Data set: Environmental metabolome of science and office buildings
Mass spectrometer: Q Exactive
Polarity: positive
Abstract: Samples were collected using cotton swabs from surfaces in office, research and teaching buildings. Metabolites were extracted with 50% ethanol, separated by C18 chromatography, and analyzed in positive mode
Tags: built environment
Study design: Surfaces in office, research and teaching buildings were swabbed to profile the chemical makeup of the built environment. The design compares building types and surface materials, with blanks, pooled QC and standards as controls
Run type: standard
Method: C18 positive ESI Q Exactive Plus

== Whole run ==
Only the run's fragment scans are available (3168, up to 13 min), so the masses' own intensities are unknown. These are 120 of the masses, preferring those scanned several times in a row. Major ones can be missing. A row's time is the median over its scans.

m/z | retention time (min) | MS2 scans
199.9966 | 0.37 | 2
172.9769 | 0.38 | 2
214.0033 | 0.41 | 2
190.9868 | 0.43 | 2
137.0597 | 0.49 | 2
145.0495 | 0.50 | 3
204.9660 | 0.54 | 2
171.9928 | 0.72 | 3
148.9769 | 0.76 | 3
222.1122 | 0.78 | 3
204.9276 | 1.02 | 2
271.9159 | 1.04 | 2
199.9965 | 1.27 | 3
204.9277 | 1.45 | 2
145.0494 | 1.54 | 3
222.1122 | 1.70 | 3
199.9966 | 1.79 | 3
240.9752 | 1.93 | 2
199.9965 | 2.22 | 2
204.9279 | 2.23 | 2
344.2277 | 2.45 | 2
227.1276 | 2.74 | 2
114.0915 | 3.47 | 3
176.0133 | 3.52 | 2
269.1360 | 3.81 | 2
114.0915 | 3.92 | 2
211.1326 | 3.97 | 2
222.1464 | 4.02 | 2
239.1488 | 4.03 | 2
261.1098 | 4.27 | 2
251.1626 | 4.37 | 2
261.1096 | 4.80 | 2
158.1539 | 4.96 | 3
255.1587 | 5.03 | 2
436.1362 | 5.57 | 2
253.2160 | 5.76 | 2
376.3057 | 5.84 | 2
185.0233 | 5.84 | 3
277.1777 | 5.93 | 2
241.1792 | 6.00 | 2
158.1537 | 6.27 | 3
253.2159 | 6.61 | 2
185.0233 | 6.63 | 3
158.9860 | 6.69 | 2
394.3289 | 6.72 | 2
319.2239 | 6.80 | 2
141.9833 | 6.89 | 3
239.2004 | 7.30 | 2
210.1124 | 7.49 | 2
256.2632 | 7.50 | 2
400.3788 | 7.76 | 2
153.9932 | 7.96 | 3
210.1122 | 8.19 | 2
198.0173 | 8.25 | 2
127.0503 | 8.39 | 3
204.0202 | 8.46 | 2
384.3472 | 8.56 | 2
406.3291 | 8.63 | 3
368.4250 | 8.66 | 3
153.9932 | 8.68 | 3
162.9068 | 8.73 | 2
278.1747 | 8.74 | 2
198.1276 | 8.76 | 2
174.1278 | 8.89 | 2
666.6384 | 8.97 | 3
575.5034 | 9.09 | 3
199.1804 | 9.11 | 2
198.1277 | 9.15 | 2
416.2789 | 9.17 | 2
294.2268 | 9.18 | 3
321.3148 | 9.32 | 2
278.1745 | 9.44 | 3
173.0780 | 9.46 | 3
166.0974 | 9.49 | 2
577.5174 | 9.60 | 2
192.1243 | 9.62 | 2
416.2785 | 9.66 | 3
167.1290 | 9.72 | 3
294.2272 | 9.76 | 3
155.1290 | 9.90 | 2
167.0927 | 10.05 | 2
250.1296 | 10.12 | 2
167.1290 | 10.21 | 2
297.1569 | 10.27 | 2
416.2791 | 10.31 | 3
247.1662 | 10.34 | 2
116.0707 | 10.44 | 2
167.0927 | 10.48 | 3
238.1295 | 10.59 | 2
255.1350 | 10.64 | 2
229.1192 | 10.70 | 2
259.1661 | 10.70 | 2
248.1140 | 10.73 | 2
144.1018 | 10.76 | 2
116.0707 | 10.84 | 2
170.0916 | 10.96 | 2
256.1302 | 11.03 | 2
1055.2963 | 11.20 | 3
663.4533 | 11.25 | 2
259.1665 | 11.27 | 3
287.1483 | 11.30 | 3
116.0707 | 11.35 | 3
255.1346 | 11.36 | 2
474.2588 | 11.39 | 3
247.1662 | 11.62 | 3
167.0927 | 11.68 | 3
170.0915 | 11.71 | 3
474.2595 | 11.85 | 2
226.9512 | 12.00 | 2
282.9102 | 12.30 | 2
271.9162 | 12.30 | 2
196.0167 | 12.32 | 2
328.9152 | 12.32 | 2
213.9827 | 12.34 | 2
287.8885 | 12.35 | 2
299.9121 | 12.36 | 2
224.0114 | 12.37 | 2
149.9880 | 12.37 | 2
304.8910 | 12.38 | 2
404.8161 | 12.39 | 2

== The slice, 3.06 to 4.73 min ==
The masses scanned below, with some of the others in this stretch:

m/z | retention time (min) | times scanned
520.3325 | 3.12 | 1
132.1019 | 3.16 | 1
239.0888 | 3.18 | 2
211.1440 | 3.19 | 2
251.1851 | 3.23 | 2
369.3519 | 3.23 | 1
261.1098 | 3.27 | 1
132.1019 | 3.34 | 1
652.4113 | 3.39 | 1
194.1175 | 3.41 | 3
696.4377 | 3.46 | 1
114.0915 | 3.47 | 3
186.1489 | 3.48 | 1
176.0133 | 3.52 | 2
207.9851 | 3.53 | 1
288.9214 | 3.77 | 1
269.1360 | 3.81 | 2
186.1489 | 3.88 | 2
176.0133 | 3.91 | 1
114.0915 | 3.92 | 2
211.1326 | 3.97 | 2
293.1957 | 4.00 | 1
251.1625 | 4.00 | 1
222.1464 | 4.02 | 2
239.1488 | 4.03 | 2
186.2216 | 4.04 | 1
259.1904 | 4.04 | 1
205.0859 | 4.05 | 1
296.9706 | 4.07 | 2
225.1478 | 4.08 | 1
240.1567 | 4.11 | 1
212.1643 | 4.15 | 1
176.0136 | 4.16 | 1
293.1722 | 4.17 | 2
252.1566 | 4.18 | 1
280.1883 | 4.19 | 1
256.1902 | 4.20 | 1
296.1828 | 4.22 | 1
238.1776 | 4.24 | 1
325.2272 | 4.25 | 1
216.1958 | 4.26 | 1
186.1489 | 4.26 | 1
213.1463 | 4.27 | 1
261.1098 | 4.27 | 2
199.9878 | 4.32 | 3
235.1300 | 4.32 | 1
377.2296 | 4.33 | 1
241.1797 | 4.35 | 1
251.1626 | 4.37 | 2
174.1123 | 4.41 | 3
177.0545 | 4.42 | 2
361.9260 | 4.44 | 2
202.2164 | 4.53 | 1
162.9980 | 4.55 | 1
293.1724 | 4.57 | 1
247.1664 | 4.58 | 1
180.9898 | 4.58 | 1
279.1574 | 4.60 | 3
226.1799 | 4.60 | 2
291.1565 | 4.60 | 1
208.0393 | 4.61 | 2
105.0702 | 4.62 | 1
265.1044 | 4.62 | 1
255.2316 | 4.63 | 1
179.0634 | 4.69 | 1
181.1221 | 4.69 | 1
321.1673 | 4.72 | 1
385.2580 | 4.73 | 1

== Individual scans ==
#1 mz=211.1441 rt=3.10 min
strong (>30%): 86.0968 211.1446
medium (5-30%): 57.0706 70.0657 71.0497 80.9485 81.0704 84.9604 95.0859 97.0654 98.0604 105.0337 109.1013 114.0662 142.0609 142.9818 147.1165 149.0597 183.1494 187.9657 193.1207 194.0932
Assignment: The ion is C11H19N2O2+.
Annotated peaks: 211.1446 = C11H19N2O2+ (precursor); 183.1494 = C10H19N2O+ (loss of CO); 109.1013 = C8H13+; 105.0337 = C7H5O+; 98.0604 = C5H8NO+; 97.0654 = C6H9O+; 95.0859 = C7H11+; 86.0968 = C5H12N+; 81.0704 = C6H9+; 71.0497 = C4H7O+; 70.0657 = C4H8N+; 57.0706 = C4H9+

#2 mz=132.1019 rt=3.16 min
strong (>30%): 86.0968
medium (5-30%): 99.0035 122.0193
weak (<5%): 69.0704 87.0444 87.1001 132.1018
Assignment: C6H14NO2+; most likely C6H13NO2 as [M+H]+. No structure assigned.
Ranked candidates for C6H13NO2 [M+H]+: Leucine, CC(C)CC(N)C(=O)O, p=0.30; Isoleucine, CCC(C)C(N)C(=O)O, p=0.13; Norleucine, CCCCC(N)C(=O)O, p=0.03; none of these, p=0.54
Annotated peaks: 132.1018 = C6H14NO2+ (precursor); 87.0444 = C4H7O2+ (loss of C2H7N); 86.0968 = C5H12N+ (loss of CH2O2); 69.0704 = C5H9+ (loss of CH5NO2)

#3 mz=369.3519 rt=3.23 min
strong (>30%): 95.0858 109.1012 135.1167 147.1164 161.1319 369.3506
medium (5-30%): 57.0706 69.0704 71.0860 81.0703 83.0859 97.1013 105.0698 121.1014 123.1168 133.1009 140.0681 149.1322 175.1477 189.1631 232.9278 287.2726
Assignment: The ion is C27H45+. Likely class: Steroids and steroid derivatives.
Ranked candidates: Cholestan-3-One, CC(C)CCCC(C)C1CCC2C3CCC4CC(=O)CCC4(C)C3CCC12C as [M+H-H2O]+, p=0.18; 5-beta-cholestan-3-beta,6-beta-diol, CC(C)CCCC(C)C1CCC2C3CC(O)C4CC(O)CCC4(C)C3CCC12C as [M+H-2H2O]+, p=0.07; 5beta-cholestane-3alpha,7alpha-diol, CC(C)CCCC(C)C1CCC2C3C(O)CC4CC(O)CCC4(C)C3CCC12C as [M+H-2H2O]+, p=0.06; 5alpha-Hydroxycholesterol, CC(C)CCCC(C)C1CCC2C3CCC4(O)CC(O)CCC4(C)C3CCC12C as [M+H-2H2O]+, p=0.06; CC(C)CCCC(C)C1CCC2C3CCC4CC(O)CC(O)C4(C)C3CCC12C as [M+H-2H2O]+, p=0.05; none of these, p=0.58
Annotated peaks: 369.3506 = C27H45+ (precursor); 287.2726 = C21H35+ (loss of C6H10); 175.1477 = C13H19+; 161.1319 = C12H17+; 149.1322 = C11H17+; 147.1164 = C11H15+; 135.1167 = C10H15+; 133.1009 = C10H13+; 123.1168 = C9H15+; 121.1014 = C9H13+; 109.1012 = C8H13+; 105.0698 = C8H9+; 97.1013 = C7H13+; 95.0858 = C7H11+; 83.0859 = C6H11+; 81.0703 = C6H9+; 71.0860 = C5H11+; 69.0704 = C5H9+; 57.0706 = C4H9+

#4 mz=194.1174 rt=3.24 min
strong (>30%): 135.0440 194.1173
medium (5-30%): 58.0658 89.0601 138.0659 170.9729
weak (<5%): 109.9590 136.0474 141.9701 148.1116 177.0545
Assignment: The ion is C11H16NO2+.
Ranked candidates for C11H16NO2 [M]+: (4-carboxyphenyl)methyl-trimethylazanium, C[N+](C)(C)Cc1ccc(C(=O)O)cc1, p=0.15; none of these, p=0.85
Annotated peaks: 194.1173 = C11H16NO2+ (precursor); 148.1116 = C10H14N+ (loss of CH2O2); 135.0440 = C8H7O2+ (loss of C3H9N); 58.0658 = C3H8N+

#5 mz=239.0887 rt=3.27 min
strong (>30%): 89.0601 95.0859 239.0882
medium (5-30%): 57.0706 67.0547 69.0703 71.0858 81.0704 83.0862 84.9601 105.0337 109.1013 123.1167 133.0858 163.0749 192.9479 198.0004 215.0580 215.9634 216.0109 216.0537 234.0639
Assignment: The ion is C10H16NaO5+. Another ion of the same compound would help confirm this.
Annotated peaks: 239.0882 = C10H16NaO5+ (precursor); 163.0749 = C10H11O2+; 133.0858 = C6H13O3+; 109.1013 = C8H13+; 105.0337 = C7H5O+; 95.0859 = C7H11+; 89.0601 = C4H9O2+; 83.0862 = C6H11+; 81.0704 = C6H9+; 71.0858 = C5H11+; 69.0703 = C5H9+; 67.0547 = C5H7+; 57.0706 = C4H9+

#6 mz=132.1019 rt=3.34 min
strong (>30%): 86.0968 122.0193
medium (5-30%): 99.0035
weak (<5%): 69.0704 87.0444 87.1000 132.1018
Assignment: C6H14NO2+; most likely C6H13NO2 as [M+H]+. No structure assigned. Likely class: Carboxylic acids and derivatives.
Ranked candidates for C6H13NO2 [M+H]+: Leucine, CC(C)CC(N)C(=O)O, p=0.30; Isoleucine, CCC(C)C(N)C(=O)O, p=0.13; Norleucine, CCCCC(N)C(=O)O, p=0.03; none of these, p=0.54
Annotated peaks: 132.1018 = C6H14NO2+ (precursor); 87.0444 = C4H7O2+ (loss of C2H7N); 86.0968 = C5H12N+ (loss of CH2O2); 69.0704 = C5H9+ (loss of CH5NO2)

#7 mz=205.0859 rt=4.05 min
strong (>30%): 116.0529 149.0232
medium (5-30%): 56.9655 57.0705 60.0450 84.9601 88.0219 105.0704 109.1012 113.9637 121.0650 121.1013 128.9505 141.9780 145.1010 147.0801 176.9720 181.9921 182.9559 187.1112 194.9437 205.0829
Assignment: Tentative composition C12H13O3+. Possibly formed in the source.

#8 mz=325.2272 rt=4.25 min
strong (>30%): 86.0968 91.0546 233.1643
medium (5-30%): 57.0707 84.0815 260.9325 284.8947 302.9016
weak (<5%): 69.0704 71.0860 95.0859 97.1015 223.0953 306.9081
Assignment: [M]+ of C21H29N2O, probably Denatonium, CC[N+](CC)(CC(=O)Nc1c(C)cccc1C)Cc1ccccc1.
Ranked candidates for C21H29N2O [M]+: Denatonium, CC[N+](CC)(CC(=O)Nc1c(C)cccc1C)Cc1ccccc1, p=0.88; none of these, p=0.12
Annotated peaks: 233.1643 = C14H21N2O+ (loss of C7H8); 97.1015 = C7H13+; 95.0859 = C7H11+; 91.0546 = C7H7+ benzyl/tropylium; 86.0968 = C5H12N+; 84.0815 = C5H10N+; 71.0860 = C5H11+; 69.0704 = C5H9+; 57.0707 = C4H9+

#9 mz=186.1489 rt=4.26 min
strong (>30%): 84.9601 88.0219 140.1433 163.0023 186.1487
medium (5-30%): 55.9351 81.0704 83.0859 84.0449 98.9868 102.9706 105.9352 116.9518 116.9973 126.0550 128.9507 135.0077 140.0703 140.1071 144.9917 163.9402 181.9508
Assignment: C10H20NO2+; most likely C10H19NO2 as [M+H]+. No structure assigned. Some main peaks are unassigned, so the spectrum may be mixed.

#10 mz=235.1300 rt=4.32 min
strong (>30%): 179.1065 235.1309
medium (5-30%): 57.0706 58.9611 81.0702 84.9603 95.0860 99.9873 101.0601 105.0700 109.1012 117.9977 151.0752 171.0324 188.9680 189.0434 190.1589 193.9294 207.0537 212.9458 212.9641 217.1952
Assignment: Tentative composition C12H20NaO3+. The call may need more than this one scan.

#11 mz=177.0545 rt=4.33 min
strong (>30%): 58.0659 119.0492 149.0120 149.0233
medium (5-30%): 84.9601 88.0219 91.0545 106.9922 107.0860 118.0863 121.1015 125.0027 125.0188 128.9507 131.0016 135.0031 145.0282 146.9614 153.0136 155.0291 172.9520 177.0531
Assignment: The ion is C10H9O3+.

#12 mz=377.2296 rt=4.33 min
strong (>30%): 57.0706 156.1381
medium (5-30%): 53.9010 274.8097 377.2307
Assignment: Tentative composition C20H34NaO5+. Another ion of the same compound would help confirm this.
Annotated peaks: 377.2307 = C20H34NaO5+ (precursor); 57.0706 = C4H9+

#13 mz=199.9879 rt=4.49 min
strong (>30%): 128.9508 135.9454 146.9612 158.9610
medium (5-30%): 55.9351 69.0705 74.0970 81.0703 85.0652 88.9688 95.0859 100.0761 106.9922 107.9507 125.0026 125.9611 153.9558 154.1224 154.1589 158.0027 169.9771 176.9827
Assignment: Reads as inorganic or metal-containing ion.

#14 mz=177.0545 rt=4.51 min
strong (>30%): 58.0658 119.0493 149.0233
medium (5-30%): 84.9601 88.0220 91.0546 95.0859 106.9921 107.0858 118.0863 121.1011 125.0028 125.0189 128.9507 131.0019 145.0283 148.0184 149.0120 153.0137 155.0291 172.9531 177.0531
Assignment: The ion is C10H9O3+.

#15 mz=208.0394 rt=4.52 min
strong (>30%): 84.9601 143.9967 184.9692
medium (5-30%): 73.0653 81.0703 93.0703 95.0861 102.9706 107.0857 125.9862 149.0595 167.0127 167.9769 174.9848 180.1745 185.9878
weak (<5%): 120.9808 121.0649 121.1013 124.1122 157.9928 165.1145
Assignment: Likely calcium adduct ion: CaC7H10N3O2+.

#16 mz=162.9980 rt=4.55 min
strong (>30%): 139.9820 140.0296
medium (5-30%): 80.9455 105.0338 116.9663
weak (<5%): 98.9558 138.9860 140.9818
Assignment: Reads as inorganic or metal-containing ion. A better scan would help confirm this.

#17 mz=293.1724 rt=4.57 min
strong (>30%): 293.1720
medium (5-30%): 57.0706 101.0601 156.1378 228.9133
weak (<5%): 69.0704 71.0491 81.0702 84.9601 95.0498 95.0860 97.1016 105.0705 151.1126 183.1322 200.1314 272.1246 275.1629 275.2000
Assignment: Tentative composition C15H26NaO4+.
Ranked candidates for C15H26O4 [M+Na]+: Ethylene brassylate, O=C1CCCCCCCCCCCC(=O)OCCO1, p=0.20; none of these, p=0.80
Annotated peaks: 293.1720 = C15H26NaO4+ (precursor); 275.1629 = C15H24NaO3+ (loss of H2O); 151.1126 = C10H15O+; 105.0705 = C8H9+; 101.0601 = C5H9O2+; 97.1016 = C7H13+; 95.0860 = C7H11+; 95.0498 = C6H7O+; 81.0702 = C6H9+; 71.0491 = C4H7O+; 69.0704 = C5H9+; 57.0706 = C4H9+

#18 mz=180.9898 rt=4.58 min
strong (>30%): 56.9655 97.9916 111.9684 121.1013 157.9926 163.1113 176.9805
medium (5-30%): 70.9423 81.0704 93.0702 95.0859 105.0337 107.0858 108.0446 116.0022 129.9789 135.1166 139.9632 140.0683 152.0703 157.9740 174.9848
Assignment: Likely calcium adduct ion: CaC3H6N2O3Na+.

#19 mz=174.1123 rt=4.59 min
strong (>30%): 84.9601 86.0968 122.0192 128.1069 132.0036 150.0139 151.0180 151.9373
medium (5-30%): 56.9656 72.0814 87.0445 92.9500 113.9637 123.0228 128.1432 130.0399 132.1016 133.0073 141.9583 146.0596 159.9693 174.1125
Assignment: C8H16NO3+; most likely C8H15NO3 as [M+H]+. No structure assigned.

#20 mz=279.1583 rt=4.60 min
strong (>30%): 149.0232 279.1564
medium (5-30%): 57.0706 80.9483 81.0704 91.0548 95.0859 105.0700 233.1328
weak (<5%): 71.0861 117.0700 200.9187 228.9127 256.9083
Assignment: [M+H]+ of C16H22O4; a weak lead is Dibutyl phthalate, CCCCOC(=O)c1ccccc1C(=O)OCCCC or something close to it.
Annotated peaks: 279.1564 = C16H23O4+ (precursor); 149.0232 = C8H5O3+; 117.0700 = C9H9+; 105.0700 = C8H9+; 95.0859 = C7H11+; 91.0548 = C7H7+; 81.0704 = C6H9+; 71.0861 = C5H11+; 57.0706 = C4H9+

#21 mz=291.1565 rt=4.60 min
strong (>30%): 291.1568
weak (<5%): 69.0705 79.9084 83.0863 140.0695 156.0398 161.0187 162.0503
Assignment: The ion is C15H24NaO4+. Another ion of the same compound would help confirm this.

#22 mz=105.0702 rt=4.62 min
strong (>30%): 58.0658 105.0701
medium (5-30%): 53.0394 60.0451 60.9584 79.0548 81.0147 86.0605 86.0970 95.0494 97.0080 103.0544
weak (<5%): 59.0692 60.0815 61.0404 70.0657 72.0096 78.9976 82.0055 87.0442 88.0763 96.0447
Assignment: Small ions: 103.0544 C8H7+, 79.0548 C6H7+, 53.0394 C4H5+.

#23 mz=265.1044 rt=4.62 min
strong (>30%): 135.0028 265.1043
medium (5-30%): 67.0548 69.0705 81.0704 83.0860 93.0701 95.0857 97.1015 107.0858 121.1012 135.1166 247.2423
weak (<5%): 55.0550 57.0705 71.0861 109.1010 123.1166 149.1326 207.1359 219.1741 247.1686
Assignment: Small ions: 135.1166 C10H15+, 123.1166 C9H15+, 121.1012 C9H13+, 109.1010 C8H13+, 107.0858 C8H11+, 97.1015 C7H13+, 95.0857 C7H11+, 93.0701 C7H9+, 83.0860 C6H11+, 81.0704 C6H9+, 71.0861 C5H11+, 69.0705 C5H9+, 67.0548 C5H7+, 57.0705 C4H9+, 55.0550 C4H7+.

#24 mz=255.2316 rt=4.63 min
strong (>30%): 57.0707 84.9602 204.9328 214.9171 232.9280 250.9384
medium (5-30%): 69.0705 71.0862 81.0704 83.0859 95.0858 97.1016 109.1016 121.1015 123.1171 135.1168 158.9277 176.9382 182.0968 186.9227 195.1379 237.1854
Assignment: The ion is C16H31O2+. Some main peaks are unassigned, so the spectrum may be mixed.

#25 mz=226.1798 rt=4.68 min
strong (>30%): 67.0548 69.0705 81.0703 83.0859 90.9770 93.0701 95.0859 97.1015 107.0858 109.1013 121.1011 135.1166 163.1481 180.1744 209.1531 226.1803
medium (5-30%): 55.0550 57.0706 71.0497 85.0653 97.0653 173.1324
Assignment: Tentative composition C13H24NO2+.
Annotated peaks: 226.1803 = C13H24NO2+ (precursor); 209.1531 = C13H21O2+ (loss of NH3); 180.1744 = C12H22N+ (loss of CH2O2); 173.1324 = C13H17+ (loss of 2 H2O + NH3); 163.1481 = C12H19+ (loss of CH5NO2); 135.1166 = C10H15+ (loss of C3H9NO2); 121.1011 = C9H13+; 109.1013 = C8H13+; 107.0858 = C8H11+; 97.1015 = C7H13+; 97.0653 = C6H9O+; 95.0859 = C7H11+; 93.0701 = C7H9+; 85.0653 = C5H9O+; 83.0859 = C6H11+; 81.0703 = C6H9+; 71.0497 = C4H7O+; 69.0705 = C5H9+; 67.0548 = C5H7+; 57.0706 = C4H9+; 55.0550 = C4H7+

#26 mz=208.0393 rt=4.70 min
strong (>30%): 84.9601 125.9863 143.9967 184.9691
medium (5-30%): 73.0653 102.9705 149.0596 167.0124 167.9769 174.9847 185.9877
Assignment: Likely calcium adduct ion: CaC7H10N3O2+.

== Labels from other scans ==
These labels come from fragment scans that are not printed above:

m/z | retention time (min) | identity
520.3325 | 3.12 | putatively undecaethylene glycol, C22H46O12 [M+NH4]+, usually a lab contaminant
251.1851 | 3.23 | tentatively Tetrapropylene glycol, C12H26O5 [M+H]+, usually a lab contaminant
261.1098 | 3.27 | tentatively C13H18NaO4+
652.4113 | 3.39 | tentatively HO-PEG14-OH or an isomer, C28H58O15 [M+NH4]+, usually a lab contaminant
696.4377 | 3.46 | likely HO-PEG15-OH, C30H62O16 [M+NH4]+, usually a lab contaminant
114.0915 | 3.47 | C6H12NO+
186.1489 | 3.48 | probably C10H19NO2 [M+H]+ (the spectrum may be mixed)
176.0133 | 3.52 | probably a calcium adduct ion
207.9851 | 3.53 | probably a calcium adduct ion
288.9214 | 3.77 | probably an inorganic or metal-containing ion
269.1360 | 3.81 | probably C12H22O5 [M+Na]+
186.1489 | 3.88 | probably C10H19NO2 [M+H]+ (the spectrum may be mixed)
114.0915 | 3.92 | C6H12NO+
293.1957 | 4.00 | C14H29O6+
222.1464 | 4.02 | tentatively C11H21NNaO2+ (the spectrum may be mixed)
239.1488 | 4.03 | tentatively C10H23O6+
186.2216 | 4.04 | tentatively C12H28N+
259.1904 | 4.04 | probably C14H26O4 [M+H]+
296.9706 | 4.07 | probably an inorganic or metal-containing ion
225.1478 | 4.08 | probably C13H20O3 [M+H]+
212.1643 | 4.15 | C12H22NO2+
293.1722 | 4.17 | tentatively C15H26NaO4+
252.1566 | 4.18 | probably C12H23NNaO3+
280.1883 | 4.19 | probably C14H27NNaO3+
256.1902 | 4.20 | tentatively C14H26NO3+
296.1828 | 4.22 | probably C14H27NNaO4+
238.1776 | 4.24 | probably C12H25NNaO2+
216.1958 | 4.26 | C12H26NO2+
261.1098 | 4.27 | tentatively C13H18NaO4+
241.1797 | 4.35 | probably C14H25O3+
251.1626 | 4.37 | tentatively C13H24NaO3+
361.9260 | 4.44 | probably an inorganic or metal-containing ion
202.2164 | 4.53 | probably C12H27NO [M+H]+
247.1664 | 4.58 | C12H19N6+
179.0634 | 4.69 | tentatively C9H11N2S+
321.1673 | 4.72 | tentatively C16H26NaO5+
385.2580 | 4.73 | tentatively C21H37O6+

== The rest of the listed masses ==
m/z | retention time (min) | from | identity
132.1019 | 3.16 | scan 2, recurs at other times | probably C6H13NO2 [M+H]+ (perhaps background, or a peak's tail)
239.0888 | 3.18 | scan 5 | probably C10H16NaO5+
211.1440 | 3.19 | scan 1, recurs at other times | C11H19N2O2+ (perhaps background, or a peak's tail)
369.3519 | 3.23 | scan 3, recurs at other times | C27H45+ (perhaps background, or a peak's tail)
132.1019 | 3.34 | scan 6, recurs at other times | probably C6H13NO2 [M+H]+ (perhaps background, or a peak's tail)
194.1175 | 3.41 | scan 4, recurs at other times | C11H16NO2+ (perhaps background, or a peak's tail)
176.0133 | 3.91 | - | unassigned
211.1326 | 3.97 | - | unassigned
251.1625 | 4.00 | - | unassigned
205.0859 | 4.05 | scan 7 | tentatively C12H13O3+
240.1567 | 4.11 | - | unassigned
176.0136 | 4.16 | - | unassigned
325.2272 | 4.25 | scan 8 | likely Denatonium, C21H29N2O [M]+, usually a lab contaminant
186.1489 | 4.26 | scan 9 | probably C10H19NO2 [M+H]+ (the spectrum may be mixed)
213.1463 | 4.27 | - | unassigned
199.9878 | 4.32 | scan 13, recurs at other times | probably an inorganic or metal-containing ion (perhaps background, or a peak's tail)
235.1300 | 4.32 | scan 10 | tentatively C12H20NaO3+
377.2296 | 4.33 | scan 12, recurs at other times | tentatively C20H34NaO5+ (perhaps background, or a peak's tail)
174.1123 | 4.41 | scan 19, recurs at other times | probably C8H15NO3 [M+H]+ (perhaps background, or a peak's tail)
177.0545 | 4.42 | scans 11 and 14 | probably C10H9O3+
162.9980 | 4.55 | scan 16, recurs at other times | probably an inorganic or metal-containing ion (perhaps background, or a peak's tail)
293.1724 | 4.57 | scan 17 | tentatively C15H26NaO4+
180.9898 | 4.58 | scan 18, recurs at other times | probably a calcium adduct ion (perhaps background, or a peak's tail)
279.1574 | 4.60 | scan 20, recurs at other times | tentatively Dibutyl phthalate or an isomer, C16H22O4 [M+H]+, usually a lab contaminant (perhaps background, or a peak's tail)
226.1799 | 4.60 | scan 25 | tentatively C13H24NO2+
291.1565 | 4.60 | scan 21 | probably C15H24NaO4+
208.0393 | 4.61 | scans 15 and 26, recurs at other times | probably a calcium adduct ion (perhaps background, or a peak's tail)
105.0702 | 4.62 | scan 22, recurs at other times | unassigned (perhaps background, or a peak's tail)
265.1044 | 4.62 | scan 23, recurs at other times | unassigned (perhaps background, or a peak's tail)
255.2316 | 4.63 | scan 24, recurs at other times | probably C16H31O2+ (the spectrum may be mixed) (perhaps background, or a peak's tail)
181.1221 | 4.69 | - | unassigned